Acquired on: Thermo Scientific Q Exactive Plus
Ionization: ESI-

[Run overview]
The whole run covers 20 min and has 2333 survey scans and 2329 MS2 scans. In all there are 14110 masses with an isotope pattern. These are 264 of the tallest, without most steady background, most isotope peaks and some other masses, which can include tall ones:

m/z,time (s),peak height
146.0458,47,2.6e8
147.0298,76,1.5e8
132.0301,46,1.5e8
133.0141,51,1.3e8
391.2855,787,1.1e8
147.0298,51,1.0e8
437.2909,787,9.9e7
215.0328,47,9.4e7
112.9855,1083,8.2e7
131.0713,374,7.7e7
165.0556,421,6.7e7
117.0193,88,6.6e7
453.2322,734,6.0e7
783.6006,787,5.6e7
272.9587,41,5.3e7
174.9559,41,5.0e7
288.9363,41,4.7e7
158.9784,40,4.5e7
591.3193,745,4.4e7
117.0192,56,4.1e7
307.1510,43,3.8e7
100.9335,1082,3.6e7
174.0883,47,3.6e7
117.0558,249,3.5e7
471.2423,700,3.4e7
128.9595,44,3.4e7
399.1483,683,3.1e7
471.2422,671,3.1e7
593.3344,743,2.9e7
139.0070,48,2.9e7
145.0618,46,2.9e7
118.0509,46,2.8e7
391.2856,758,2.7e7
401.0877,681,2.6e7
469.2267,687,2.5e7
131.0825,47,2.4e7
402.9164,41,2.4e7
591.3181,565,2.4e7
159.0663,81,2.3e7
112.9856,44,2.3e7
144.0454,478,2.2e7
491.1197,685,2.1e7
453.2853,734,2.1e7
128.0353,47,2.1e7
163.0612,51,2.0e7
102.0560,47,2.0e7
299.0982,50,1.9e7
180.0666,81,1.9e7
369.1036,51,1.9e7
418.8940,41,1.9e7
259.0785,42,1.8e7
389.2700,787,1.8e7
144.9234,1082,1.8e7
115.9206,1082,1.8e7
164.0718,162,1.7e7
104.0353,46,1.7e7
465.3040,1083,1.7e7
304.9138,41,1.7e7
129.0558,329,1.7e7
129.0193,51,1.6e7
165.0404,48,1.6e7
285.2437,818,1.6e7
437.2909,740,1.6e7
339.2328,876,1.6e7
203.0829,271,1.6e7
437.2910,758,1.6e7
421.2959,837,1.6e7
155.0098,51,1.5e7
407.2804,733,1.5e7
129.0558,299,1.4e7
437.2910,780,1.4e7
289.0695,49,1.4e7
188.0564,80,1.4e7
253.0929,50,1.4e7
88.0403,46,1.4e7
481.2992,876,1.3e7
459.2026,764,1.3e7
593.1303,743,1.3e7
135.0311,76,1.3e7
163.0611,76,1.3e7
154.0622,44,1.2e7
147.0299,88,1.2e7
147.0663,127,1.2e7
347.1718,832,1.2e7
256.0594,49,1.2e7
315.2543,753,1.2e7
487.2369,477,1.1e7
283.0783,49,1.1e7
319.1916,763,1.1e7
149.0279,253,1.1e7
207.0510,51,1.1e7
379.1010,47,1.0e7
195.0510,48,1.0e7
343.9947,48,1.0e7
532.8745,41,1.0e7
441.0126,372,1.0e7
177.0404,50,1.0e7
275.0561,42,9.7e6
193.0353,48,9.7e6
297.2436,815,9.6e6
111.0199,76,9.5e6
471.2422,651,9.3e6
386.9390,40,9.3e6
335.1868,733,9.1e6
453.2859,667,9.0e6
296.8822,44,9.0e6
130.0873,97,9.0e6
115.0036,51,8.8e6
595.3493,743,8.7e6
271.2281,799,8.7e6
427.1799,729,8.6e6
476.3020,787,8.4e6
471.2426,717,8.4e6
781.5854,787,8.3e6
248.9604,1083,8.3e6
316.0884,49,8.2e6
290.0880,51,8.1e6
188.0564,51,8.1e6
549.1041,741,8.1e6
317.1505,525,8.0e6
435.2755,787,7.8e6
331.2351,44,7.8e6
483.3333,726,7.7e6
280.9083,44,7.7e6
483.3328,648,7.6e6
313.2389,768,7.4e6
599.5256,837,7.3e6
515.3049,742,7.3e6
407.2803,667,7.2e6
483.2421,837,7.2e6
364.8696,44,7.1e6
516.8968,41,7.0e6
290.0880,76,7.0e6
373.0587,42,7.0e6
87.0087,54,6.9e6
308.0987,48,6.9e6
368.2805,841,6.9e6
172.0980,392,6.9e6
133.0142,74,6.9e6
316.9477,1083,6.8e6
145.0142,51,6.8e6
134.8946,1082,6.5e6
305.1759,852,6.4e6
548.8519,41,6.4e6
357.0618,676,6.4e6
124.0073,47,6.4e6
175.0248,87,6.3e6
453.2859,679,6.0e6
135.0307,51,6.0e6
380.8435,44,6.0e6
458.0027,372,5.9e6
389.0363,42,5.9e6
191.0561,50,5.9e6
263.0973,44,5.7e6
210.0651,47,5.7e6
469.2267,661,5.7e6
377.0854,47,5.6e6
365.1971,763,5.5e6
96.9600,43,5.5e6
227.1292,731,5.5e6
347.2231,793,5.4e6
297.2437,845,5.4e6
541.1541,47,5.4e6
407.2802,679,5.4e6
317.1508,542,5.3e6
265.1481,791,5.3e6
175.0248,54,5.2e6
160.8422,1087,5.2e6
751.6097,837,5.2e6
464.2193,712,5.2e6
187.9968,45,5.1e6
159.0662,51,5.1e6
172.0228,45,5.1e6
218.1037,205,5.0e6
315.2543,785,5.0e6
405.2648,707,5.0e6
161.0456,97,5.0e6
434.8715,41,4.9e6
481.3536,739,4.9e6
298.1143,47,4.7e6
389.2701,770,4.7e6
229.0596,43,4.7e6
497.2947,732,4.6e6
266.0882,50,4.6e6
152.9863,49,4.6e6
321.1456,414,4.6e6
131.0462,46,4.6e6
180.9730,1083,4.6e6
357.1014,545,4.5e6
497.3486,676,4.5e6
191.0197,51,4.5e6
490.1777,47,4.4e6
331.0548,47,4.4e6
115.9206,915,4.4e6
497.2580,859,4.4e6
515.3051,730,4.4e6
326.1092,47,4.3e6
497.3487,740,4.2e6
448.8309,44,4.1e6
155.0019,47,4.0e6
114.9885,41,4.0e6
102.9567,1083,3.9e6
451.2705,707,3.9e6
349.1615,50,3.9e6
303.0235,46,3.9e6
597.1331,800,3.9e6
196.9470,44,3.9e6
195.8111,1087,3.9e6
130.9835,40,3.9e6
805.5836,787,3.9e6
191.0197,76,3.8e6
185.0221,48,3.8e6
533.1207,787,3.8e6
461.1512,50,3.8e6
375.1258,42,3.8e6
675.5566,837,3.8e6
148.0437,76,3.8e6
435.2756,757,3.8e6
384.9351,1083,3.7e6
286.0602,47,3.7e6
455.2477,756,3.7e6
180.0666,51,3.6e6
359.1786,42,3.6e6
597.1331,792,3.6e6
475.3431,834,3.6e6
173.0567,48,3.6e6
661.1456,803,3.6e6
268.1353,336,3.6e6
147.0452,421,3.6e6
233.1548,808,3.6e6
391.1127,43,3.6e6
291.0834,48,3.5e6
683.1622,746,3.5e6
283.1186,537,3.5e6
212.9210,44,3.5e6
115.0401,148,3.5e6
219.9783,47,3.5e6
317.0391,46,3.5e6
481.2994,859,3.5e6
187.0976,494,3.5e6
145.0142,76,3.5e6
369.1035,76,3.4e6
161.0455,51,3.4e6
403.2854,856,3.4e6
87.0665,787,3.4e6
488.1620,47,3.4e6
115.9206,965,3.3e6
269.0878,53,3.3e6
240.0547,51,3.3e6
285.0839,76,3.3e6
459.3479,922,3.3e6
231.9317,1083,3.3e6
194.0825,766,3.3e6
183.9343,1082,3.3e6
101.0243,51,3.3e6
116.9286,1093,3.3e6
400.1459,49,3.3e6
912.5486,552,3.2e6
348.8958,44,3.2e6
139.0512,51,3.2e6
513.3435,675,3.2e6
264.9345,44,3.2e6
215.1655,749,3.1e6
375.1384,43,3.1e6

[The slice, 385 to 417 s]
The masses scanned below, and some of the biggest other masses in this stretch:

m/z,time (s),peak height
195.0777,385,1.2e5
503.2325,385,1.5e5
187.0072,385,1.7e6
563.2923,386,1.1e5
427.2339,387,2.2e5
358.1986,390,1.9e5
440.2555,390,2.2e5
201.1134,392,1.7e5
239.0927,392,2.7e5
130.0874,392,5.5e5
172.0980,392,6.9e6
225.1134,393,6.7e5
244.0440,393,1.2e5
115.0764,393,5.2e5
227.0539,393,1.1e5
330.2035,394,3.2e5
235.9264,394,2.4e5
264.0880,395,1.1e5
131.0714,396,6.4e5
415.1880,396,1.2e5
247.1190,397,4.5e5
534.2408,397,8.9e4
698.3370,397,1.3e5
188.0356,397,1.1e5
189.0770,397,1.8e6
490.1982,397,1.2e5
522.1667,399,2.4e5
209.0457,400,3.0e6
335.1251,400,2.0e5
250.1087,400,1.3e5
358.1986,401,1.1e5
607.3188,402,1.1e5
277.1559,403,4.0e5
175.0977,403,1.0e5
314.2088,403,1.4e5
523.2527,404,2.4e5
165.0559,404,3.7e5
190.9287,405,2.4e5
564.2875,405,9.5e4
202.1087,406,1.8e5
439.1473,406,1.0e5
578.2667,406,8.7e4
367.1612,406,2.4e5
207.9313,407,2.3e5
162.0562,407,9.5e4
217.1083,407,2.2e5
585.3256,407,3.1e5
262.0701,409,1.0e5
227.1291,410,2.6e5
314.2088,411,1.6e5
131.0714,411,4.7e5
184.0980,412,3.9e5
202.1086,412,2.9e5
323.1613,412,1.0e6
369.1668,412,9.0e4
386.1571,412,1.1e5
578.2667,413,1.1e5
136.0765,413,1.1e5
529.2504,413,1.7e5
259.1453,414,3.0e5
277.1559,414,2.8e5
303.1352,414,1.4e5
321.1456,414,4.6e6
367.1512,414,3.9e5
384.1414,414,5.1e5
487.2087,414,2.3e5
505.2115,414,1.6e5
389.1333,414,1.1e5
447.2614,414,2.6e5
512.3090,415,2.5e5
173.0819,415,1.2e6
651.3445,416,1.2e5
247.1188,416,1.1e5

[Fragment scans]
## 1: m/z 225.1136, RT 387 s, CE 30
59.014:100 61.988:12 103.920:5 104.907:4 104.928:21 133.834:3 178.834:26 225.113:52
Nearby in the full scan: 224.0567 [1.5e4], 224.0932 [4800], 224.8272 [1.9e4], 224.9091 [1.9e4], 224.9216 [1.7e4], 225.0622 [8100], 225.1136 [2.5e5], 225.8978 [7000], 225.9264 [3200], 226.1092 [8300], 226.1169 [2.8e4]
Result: Ion formula C12H17O4-; adduct and structure open. (p = 0.98).
Fragment ions: 225.113 precursor | 59.014 C2H3O2- loss of C10H14O2

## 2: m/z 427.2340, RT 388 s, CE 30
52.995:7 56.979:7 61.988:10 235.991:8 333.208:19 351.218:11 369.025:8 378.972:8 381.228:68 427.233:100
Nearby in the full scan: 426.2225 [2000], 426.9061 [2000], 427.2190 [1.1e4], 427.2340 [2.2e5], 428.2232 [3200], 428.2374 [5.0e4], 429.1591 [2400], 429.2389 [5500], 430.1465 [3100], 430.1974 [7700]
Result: Neutral losses: CH2O2 to 381.228. Tentative formulas, best first: C22H35O8-, score 0.85. Under C22H35O8-: fragments: 381.228 C21H33O6-, 351.218 C20H31O5-, 333.208 C20H29O4-. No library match.

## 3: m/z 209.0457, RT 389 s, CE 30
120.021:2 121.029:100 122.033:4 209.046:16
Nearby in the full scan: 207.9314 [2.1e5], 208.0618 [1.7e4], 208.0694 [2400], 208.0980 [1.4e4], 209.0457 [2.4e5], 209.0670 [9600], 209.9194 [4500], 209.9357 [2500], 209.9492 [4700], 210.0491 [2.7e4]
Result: C10H9O5-; most likely C10H10O5 as [M-H]-. No structure assigned. (p = 0.97).
Ranked candidates for C10H10O5 [M-H]-: 4-[(2-hydroxyethoxy)carbonyl]benzoic acid, O=C(O)c1ccc(C(=O)OCCO)cc1 (0.48) | none of these (0.52)
Fragment ions: 209.046 precursor | 121.029 C7H5O2- loss of C3H4O3

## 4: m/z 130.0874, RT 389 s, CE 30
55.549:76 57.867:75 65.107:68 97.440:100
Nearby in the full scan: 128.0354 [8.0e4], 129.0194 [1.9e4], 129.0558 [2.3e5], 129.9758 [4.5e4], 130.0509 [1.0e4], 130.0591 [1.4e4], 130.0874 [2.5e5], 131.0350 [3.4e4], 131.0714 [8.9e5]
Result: Ion formula C6H12NO2-; adduct and structure open. This scan alone may not settle the call. Much of the strong signal is not assigned to this ion.

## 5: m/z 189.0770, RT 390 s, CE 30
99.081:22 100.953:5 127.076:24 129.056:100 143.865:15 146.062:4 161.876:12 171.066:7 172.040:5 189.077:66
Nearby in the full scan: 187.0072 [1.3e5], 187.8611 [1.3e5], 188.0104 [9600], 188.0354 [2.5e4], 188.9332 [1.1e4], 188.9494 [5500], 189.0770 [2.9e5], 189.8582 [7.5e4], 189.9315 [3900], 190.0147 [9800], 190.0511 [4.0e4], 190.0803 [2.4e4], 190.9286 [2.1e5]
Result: Ion formula C8H13O5-; adduct and structure open. (p = 1.00).
Fragment ions: 189.077 precursor | 171.066 C8H11O4- loss of H2O | 129.056 C6H9O3- loss of C2H4O2 | 127.076 C7H11O2- loss of CH2O3 | 99.081 C6H11O- loss of C2H2O4

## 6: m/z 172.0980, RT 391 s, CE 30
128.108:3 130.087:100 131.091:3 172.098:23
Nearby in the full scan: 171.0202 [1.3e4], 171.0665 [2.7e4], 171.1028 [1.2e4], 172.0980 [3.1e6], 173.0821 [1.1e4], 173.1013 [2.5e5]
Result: [M-H]- of C8H15NO3; a weak lead is N-acetyl-l-leucine, CC(=O)NC(CC(C)C)C(=O)O or something close to it. (p = 0.52).
Fragment ions: 172.098 precursor | 130.087 C6H12NO2- loss of C2H2O

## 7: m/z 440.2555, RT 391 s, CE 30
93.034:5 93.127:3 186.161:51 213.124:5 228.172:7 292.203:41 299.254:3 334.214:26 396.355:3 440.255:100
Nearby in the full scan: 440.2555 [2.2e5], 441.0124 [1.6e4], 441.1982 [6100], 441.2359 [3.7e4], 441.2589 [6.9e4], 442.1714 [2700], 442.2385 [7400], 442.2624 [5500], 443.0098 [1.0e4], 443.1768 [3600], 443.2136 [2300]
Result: Level 4: C25H35N3O4 | [M-H]-.
Fragment ions: 440.255 precursor | 334.214 C18H28N3O3- loss of C7H6O | 292.203 C16H26N3O2- loss of C9H8O2 | 228.172 C11H22N3O2- | 213.124 C10H17N2O3- | 186.161 C9H20N3O- | 93.034 C6H5O-

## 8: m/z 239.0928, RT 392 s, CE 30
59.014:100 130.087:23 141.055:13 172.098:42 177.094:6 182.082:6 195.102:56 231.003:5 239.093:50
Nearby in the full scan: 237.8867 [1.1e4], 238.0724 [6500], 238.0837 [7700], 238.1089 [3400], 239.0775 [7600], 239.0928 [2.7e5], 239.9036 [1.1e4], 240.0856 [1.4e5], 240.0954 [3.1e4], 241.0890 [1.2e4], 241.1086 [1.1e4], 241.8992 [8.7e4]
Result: C12H15O5-; most likely C12H16O5 as [M-H]-. No structure assigned. (p = 0.95).
Ranked candidates for C12H16O5 [M-H]-: O=C(O)CC=CCC1C(=O)CCC1CC(=O)O (in silico) (0.12) | 2-carboxyethyl-5-furanpentanoic acid, O=C(O)CCCCc1ccc(CCC(=O)O)o1 (0.07) | O=C(O)CC1CCC2OC3CC2(CCC3=O)O1 (0.07) | O=C(O)CC1CCC2OC3CC2(CC2OC23)O1 (0.05) | 3-methyl-5-carboxypropyl-2-furanpropanoic acid, Cc1cc(CCCC(=O)O)oc1CCC(=O)O (0.03) | none of these (0.66)
Fragment ions: 239.093 precursor | 195.102 C11H15O3- loss of CO2 | 141.055 C7H9O3- loss of C5H6O2 | 59.014 C2H3O2- loss of C10H12O3

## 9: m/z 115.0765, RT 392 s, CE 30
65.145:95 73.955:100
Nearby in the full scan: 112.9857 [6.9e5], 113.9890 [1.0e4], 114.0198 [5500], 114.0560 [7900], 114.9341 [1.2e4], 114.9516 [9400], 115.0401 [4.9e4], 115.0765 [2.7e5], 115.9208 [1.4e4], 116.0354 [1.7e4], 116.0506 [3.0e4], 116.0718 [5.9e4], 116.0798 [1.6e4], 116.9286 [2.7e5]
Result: Best ion formula, uncertain: C6H11O2-. May be an in-source fragment. Much of the strong signal is not assigned to this ion.

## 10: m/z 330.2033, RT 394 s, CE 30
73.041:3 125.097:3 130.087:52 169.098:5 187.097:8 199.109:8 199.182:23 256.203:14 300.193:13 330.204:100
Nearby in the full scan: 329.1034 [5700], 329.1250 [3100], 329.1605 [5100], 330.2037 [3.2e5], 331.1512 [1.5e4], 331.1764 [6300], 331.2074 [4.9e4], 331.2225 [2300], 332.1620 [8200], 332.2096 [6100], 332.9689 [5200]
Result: C15H28N3O5-; most likely C15H29N3O5 as [M-H]-. No structure assigned. (p = 0.99). Class: Carboxylic acids and derivatives.
Ranked candidates for C15H29N3O5 [M-H]-: Ser-Leu-Leu, CC(C)CC(NC(=O)C(CC(C)C)NC(=O)C(N)CO)C(=O)O (0.06) | Ser-Ile-Leu, CCC(C)C(NC(=O)C(N)CO)C(=O)NC(CC(C)C)C(=O)O (0.05) | Ser-Ile-Ile, CCC(C)C(NC(=O)C(NC(=O)C(N)CO)C(C)CC)C(=O)O (0.04) | Ser-Leu-Ile, CCC(C)C(NC(=O)C(CC(C)C)NC(=O)C(N)CO)C(=O)O (0.04) | none of these (0.81)
Fragment ions: 330.204 precursor | 300.193 C14H26N3O4- loss of CH2O | 256.203 C13H26N3O2- loss of C2H2O3 | 199.182 C11H23N2O- loss of C4H5NO4 | 199.109 C9H15N2O3- loss of C6H13NO2 | 187.097 C9H15O4- loss of C6H13N3O | 169.098 C8H13N2O2- loss of C7H15NO3 | 130.087 C6H12NO2- | 125.097 C8H13O- | 73.041 C2H5N2O-

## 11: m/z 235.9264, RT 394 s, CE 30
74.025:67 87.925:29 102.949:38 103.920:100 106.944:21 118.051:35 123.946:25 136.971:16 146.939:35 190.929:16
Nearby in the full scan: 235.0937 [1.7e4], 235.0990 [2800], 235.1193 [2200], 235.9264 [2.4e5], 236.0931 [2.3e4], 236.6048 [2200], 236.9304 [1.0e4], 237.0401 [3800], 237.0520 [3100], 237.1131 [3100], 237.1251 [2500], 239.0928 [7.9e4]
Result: Likely inorganic or metal-containing ion. (p = 0.80)

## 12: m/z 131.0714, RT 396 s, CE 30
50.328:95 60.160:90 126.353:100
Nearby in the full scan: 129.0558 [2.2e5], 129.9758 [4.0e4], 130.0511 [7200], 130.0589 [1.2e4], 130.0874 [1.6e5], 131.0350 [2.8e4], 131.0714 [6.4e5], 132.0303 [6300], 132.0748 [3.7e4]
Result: Ion formula C6H11O3-; adduct and structure open. This scan alone may not settle the call. Much of the strong signal is not assigned to this ion.

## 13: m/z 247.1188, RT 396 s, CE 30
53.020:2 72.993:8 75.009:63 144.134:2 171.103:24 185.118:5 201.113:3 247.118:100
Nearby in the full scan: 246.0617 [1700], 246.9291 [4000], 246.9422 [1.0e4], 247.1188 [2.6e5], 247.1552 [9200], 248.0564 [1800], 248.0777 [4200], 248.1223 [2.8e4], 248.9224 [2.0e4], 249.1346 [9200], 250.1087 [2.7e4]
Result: Ion formula C11H19O6-; adduct and structure open. (p = 1.00).
Fragment ions: 247.118 precursor | 201.113 C10H17O4- loss of CH2O2 | 185.118 C10H17O3- loss of CH2O3 | 171.103 C9H15O3- loss of C2H4O3 | 75.009 C2H3O3- loss of C9H16O3 | 72.993 C2HO3- loss of C9H18O3

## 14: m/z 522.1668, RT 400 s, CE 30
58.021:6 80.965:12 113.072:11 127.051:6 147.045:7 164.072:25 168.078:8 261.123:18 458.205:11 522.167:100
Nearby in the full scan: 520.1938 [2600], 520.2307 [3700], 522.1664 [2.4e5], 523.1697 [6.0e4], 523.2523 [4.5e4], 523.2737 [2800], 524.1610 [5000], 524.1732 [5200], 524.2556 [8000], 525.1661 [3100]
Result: Tentative formulas, best first: C28H26F2N3O3S-, score 0.58. If right, neutral C28H27F2N3O3S, [M-H]-. Under C28H26F2N3O3S-: assigned ions: 458.205 C28H26F2N3O-, 168.078 C7H10N3O2-, 164.072 C9H10NO2-, 147.045 C9H7O2-, 127.051 C5H7N2O2-, 113.072 C5H9N2O-, 80.965 HO3S-. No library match.

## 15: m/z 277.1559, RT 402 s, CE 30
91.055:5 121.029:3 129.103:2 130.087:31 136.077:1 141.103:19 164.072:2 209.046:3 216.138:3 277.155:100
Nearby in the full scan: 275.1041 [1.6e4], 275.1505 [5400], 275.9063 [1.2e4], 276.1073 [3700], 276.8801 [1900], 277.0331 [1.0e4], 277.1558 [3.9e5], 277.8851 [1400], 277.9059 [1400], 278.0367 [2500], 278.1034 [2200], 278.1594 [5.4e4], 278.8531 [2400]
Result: [M-H]- of C15H22N2O3; a weak lead is H-Phe-Leu-OH, CC(C)CC(NC(=O)C(N)Cc1ccccc1)C(=O)O or something close to it. (p = 0.67).
Ranked candidates for C15H22N2O3 [M-H]-: H-Phe-Leu-OH, CC(C)CC(NC(=O)C(N)Cc1ccccc1)C(=O)O (0.14) | Phenylalanylisoleucine, CCC(C)C(NC(=O)C(N)Cc1ccccc1)C(=O)O (0.12) | none of these (0.74)
Fragment ions: 277.155 precursor | 164.072 C9H10NO2- loss of C6H11NO | 141.103 C7H13N2O- loss of C8H8O2 | 136.077 C8H10NO- loss of C7H11NO2 | 130.087 C6H12NO2- loss of C9H9NO | 129.103 C6H13N2O- loss of C9H8O2 | 121.029 C7H5O2- loss of C8H16N2O | 91.055 C7H7- loss of C8H14N2O3

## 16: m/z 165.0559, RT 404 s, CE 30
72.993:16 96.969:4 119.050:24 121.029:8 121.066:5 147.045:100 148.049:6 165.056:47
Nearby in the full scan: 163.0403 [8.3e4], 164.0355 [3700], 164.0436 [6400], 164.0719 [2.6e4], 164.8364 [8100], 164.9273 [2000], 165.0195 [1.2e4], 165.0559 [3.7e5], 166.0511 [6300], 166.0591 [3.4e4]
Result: Ion formula C9H9O3-; adduct and structure open. (p = 1.00).
Fragment ions: 165.056 precursor | 147.045 C9H7O2- loss of H2O | 121.066 C8H9O- loss of CO2 | 121.029 C7H5O2- loss of C2H4O | 119.050 C8H7O- loss of CH2O2 | 72.993 C2HO3- loss of C7H8

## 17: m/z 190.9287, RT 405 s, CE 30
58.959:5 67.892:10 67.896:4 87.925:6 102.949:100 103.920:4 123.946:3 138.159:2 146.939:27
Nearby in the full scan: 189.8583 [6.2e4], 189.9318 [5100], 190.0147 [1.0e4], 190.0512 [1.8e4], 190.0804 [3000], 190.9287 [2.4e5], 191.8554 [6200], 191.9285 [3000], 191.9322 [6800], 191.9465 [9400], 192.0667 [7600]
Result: Likely inorganic or metal-containing ion. (p = 0.80)

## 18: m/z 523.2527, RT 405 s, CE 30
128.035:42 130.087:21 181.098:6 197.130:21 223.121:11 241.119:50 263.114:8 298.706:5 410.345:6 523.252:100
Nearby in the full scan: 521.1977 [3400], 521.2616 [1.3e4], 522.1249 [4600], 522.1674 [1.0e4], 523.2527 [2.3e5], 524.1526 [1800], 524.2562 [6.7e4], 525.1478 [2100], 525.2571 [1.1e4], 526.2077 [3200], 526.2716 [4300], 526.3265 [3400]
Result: No formula scored well. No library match.

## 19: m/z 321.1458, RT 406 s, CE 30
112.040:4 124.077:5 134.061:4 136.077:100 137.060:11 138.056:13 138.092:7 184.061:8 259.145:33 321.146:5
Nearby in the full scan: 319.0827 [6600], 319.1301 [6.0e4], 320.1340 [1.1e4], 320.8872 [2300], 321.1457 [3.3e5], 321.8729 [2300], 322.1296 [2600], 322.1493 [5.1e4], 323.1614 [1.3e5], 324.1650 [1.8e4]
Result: C16H21N2O5-; most likely C16H22N2O5 as [M-H]-. No structure assigned. (p = 0.87).
Fragment ions: 321.146 precursor | 259.145 C15H19N2O2- loss of CH2O3 | 184.061 C8H10NO4- loss of C8H11NO | 138.092 C8H12NO- loss of C8H9NO4 | 138.056 C7H8NO2- loss of C9H13NO3 | 137.060 C8H9O2- loss of C8H12N2O3 | 136.077 C8H10NO- loss of C8H11NO4 | 134.061 C8H8NO- loss of C8H13NO4 | 124.077 C7H10NO- loss of C9H11NO4

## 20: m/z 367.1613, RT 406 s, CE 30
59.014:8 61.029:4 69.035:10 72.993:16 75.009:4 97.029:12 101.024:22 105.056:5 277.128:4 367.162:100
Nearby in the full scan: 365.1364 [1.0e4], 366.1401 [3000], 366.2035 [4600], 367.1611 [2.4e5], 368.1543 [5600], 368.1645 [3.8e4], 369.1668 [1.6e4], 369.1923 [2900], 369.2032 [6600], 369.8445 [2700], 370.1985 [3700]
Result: Ion formula C15H27O10-; adduct and structure open. (p = 0.99).
Fragment ions: 367.162 precursor | 105.056 C4H9O3- | 101.024 C4H5O3- | 97.029 C5H5O2- | 75.009 C2H3O3- | 72.993 C2HO3- | 69.035 C4H5O- | 61.029 C2H5O2- | 59.014 C2H3O2-

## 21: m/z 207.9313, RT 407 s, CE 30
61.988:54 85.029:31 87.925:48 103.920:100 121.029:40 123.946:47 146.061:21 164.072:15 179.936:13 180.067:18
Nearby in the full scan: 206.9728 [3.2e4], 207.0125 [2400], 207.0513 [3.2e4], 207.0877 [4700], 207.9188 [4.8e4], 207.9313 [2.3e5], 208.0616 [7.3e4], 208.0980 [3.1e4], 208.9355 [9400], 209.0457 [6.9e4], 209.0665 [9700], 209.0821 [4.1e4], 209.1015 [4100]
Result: Likely inorganic or metal-containing ion. (p = 0.80)

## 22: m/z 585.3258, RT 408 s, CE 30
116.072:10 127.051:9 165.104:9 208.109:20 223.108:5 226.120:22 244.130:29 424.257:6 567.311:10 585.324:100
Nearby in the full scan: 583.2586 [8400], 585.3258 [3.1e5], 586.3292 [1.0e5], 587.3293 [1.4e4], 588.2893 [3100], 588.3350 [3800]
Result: C26H45N6O9-; most likely C26H46N6O9 as [M-H]-. No structure assigned. (p = 0.99).
Fragment ions: 585.324 precursor | 424.257 C20H34N5O5- loss of C6H11NO4 | 244.130 C10H18N3O4- | 226.120 C10H16N3O3- | 223.108 C11H15N2O3- | 208.109 C10H14N3O2- | 165.104 C9H13N2O- | 127.051 C5H7N2O2- | 116.072 C5H10NO2-

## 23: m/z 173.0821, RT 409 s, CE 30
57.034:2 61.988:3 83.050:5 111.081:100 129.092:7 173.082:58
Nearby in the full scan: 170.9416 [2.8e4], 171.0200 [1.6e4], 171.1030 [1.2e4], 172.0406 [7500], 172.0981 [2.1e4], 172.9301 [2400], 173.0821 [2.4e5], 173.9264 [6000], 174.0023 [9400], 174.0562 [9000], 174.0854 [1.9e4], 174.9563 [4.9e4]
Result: Likely Suberic acid, O=C(O)CCCCCCC(=O)O (C8H14O4, [M-H]-). (p = 0.82). Class: Fatty Acyls.
Ranked candidates for C8H14O4 [M-H]-: Suberic acid, O=C(O)CCCCCCC(=O)O (0.82) | none of these (0.18)
Fragment ions: 173.082 precursor | 129.092 C7H13O2- loss of CO2 | 111.081 C7H11O- loss of CH2O3 | 83.050 C5H7O- loss of C3H6O3

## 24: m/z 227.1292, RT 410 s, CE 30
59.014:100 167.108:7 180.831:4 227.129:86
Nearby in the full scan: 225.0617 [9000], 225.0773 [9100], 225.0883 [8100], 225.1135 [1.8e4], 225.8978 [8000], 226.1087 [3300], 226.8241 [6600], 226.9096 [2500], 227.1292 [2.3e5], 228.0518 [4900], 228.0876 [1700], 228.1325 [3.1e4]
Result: C12H19O4-; most likely C12H20O4 as [M-H]-. No structure assigned. (p = 0.90).
Ranked candidates for C12H20O4 [M-H]-: [(2E,6S)-6-hydroperoxy-3,7-dimethylocta-2,7-dienyl] acetate, C=C(C)C(CCC(C)=CCOC(C)=O)OO (0.06) | CC(=O)OC(C)(C)C1CCC(C)(O)C1C=O (0.04) | C=C1CCC(C(C)(C)OC(C)=O)CC1OO (0.04) | none of these (0.86)
Fragment ions: 227.129 precursor | 167.108 C10H15O2- loss of C2H4O2 | 59.014 C2H3O2- loss of C10H16O2

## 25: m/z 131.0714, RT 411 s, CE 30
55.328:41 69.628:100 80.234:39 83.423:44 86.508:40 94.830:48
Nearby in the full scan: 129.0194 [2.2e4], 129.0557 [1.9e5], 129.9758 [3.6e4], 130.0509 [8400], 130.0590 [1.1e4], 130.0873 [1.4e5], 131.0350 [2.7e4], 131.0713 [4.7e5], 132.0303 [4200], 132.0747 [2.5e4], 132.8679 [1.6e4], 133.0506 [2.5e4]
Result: Ion formula C6H11O3-; adduct and structure open. This scan alone may not settle the call. Much of the strong signal is not assigned to this ion.

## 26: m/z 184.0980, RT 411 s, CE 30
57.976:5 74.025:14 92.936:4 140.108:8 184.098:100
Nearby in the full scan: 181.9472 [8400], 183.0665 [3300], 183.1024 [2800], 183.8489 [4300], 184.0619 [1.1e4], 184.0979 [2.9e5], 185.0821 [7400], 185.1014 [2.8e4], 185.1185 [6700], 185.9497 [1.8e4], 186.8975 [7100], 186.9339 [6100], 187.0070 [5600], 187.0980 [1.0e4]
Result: C9H14NO3-; most likely C9H15NO3 as [M-H]-. No structure assigned. (p = 0.92). Class: Carboxylic acids and derivatives.
Ranked candidates for C9H15NO3 [M-H]-: N-[(3E)-hept-3-enoyl]glycine, CCCC=CCC(=O)NCC(=O)O (0.08) | C=CCCCCC(=O)NCC(=O)O (in silico) (0.07) | none of these (0.85)
Fragment ions: 184.098 precursor | 140.108 C8H14NO- loss of CO2 | 74.025 C2H4NO2- loss of C7H10O

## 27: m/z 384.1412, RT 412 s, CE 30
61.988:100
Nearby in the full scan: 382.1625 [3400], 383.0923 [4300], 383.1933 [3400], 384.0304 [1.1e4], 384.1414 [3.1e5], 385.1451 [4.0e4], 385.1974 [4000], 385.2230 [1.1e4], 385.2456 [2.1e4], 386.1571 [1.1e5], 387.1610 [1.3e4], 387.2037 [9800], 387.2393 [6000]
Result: Appears at about the same time as scan 19, and together they fit one molecule, C16H22N2O5, as [M-H]- there and [M+NO3]- here. The ion is then C16H22N3O8-.

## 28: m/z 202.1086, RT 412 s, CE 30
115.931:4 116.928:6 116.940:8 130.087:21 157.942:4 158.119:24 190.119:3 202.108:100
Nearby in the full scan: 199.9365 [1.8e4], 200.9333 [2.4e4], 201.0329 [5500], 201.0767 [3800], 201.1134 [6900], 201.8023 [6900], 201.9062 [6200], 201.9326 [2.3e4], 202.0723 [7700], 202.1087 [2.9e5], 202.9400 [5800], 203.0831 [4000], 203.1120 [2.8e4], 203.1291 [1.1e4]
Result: C9H16NO4-; most likely C9H17NO4 as [M-H]-. No structure assigned. This scan alone may not settle the call. (p = 0.93).
Ranked candidates for C9H17NO4 [M-H]-: N-Lactoyl-leucine (N-Lac-Leu), CC(C)CC(NC(=O)C(C)O)C(=O)O (0.22) | N-Lactoyl-isoleucine (N-Lac-Ile), CCC(C)C(NC(=O)C(C)O)C(=O)O (in silico) (0.04) | none of these (0.74)
Fragment ions: 202.108 precursor | 158.119 C8H16NO2- loss of CO2 | 130.087 C6H12NO2- loss of C3H4O2

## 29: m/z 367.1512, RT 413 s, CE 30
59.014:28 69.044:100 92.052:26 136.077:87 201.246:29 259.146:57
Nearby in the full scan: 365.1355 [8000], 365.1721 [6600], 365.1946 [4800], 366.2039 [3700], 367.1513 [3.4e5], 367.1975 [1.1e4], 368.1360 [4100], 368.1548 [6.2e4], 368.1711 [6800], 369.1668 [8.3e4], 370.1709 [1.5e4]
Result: Appears at about the same time as scan 19, and the two masses fit one molecule, C16H22N2O5, as [M-H]- there and [M+HCOO]- here. That would make the ion C17H23N2O7-.

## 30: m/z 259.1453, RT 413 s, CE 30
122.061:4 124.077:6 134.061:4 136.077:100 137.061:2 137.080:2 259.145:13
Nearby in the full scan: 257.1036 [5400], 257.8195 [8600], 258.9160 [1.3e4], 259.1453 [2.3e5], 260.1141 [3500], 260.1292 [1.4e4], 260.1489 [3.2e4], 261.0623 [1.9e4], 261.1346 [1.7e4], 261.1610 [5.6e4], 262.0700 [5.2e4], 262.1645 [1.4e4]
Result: Appears at about the same time as scan 19, whose fragments include this mass, so it may be a piece broken off in the ion source. Going by this scan only: Ion formula C15H19N2O2-; adduct and structure open. (p = 0.98).
Fragment ions: 259.145 precursor | 136.077 C8H10NO- loss of C7H9NO | 124.077 C7H10NO- loss of C8H9NO | 122.061 C7H8NO- loss of C8H11NO

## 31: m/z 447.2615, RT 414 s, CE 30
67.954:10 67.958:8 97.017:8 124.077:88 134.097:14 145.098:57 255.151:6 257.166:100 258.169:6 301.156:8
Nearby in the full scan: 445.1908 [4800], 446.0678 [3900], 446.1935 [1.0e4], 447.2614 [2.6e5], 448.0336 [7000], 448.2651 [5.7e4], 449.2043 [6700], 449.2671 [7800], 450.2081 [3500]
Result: Tentative formulas, best first: C23H35N4O5-, score 0.52. If right, neutral C23H36N4O5, [M-H]-. Under C23H35N4O5-: assigned ions: 301.156 C17H21N2O3-, 257.166 C16H21N2O-, 255.151 C16H19N2O-, 145.098 C6H13N2O2-, 134.097 C9H12N-, 124.077 C7H10NO-. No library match.

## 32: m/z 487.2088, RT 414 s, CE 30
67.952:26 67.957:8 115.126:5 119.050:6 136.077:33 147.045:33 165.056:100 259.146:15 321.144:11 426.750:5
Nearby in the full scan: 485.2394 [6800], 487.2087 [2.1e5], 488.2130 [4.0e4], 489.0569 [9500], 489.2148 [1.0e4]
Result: Tentative formulas, best first: C25H31N2O8-, score 0.73. If right, neutral C25H32N2O8, [M-H]-. Under C25H31N2O8-: assigned ions: 259.146 C15H19N2O2-, 165.056 C9H9O3-, 147.045 C9H7O2-, 136.077 C8H10NO-, 119.050 C8H7O-. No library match.

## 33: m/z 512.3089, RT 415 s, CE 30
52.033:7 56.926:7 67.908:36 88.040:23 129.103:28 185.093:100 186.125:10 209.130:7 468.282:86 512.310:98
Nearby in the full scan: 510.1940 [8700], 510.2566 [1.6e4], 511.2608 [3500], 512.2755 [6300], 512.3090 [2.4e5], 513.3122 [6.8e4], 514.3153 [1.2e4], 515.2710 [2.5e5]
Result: Best ion formula, uncertain: C24H42N5O7-. (p = 0.69).
Ranked candidates for C24H43N5O7 [M-H]-: CCC(C)C(NC(=O)C(NC(=O)C(N)CC(C)C)C(C)O)C(=O)N1CCCC1C(=O)NC(C)C(=O)O (in silico) (0.10) | none of these (0.90)
Fragment ions: 512.310 precursor | 468.282 C22H38N5O6- loss of C2H4O | 209.130 C11H17N2O2- | 186.125 C8H16N3O2- | 185.093 C8H13N2O3- | 129.103 C6H13N2O- | 88.040 C3H6NO2-

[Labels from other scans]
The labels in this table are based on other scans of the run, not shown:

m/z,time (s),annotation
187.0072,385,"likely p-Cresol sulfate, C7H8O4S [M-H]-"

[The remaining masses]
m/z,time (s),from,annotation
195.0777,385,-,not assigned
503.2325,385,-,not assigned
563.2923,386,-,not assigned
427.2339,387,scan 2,not assigned
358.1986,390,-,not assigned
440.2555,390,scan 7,probably C25H35N3O4 [M-H]-
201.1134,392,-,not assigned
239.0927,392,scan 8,probably C12H16O5 [M-H]-
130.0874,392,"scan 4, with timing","C6H12NO2-, probably an in-source fragment of the molecule that gives 172.0980 (tentatively N-acetyl-l-leucine or an isomer)"
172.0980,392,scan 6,"tentatively N-acetyl-l-leucine or an isomer, C8H15NO3 [M-H]-"
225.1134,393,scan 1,C12H17O4-
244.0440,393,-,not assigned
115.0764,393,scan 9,tentatively C6H11O2- (the spectrum may be mixed)
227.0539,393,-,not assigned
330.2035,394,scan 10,probably C15H29N3O5 [M-H]-
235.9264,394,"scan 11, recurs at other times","probably an inorganic or metal-containing ion (perhaps background, or a peak's tail)"
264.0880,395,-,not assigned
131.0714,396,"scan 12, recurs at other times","probably C6H11O3- (the spectrum may be mixed) (perhaps background, or a peak's tail)"
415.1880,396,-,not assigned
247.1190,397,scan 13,C11H19O6-
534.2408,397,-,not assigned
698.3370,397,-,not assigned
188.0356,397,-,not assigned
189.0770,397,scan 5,C8H13O5-
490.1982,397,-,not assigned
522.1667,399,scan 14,not assigned
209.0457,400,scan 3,probably C10H10O5 [M-H]-
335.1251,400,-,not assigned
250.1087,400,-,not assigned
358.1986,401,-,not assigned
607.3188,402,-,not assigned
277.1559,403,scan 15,"tentatively H-Phe-Leu-OH or an isomer, C15H22N2O3 [M-H]-"
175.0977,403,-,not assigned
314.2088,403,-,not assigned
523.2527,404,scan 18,not assigned
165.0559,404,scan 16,C9H9O3-
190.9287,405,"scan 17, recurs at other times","probably an inorganic or metal-containing ion (perhaps background, or a peak's tail)"
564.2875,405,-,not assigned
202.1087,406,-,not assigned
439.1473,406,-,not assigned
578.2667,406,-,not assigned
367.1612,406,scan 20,C15H27O10-
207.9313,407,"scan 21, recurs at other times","probably an inorganic or metal-containing ion (perhaps background, or a peak's tail)"
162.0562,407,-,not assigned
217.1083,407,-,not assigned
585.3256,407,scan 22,probably C26H46N6O9 [M-H]-
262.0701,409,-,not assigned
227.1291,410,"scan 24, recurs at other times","probably C12H20O4 [M-H]- (perhaps background, or a peak's tail)"
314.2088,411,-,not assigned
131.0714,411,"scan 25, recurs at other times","probably C6H11O3- (the spectrum may be mixed) (perhaps background, or a peak's tail)"
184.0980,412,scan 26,probably C9H15NO3 [M-H]-
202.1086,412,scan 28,probably C9H17NO4 [M-H]-
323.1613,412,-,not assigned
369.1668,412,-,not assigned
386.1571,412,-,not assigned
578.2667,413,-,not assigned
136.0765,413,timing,probably an in-source fragment of the molecule that gives 321.1456 (C16H22N2O5)
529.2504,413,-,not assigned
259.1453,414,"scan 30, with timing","C15H19N2O2-, probably an in-source fragment of the molecule that gives 321.1456 (C16H22N2O5)"
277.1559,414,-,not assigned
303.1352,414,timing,probably [M-H-H2O]- of the molecule that gives 321.1456 (C16H22N2O5)
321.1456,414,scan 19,probably C16H22N2O5 [M-H]-
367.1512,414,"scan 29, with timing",probably [M+HCOO]- of the molecule that gives 321.1456 (C16H22N2O5)
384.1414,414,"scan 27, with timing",probably [M+NO3]- of the molecule that gives 321.1456 (C16H22N2O5)
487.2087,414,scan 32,not assigned
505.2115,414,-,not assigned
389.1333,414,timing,probably [M-H+HCOONa]- of the molecule that gives 321.1456 (C16H22N2O5)
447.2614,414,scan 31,not assigned
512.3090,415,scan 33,tentatively C24H42N5O7-
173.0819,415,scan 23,"likely Suberic acid, C8H14O4 [M-H]-"
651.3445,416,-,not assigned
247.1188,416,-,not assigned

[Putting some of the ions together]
- At 392 s, 2 masses probably come from one molecule, tentatively N-acetyl-l-leucine or an isomer (C8H15NO3): 172.0980 [M-H]- and 130.0874 fragment.
- At 414 s, 7 masses probably come from one molecule, C16H22N2O5: 321.1456 [M-H]-, 367.1512 [M+HCOO]-, 384.1414 [M+NO3]-, 389.1333 [M-H+HCOONa]-, 303.1352 [M-H-H2O]-, 136.0765 fragment and 259.1453 fragment.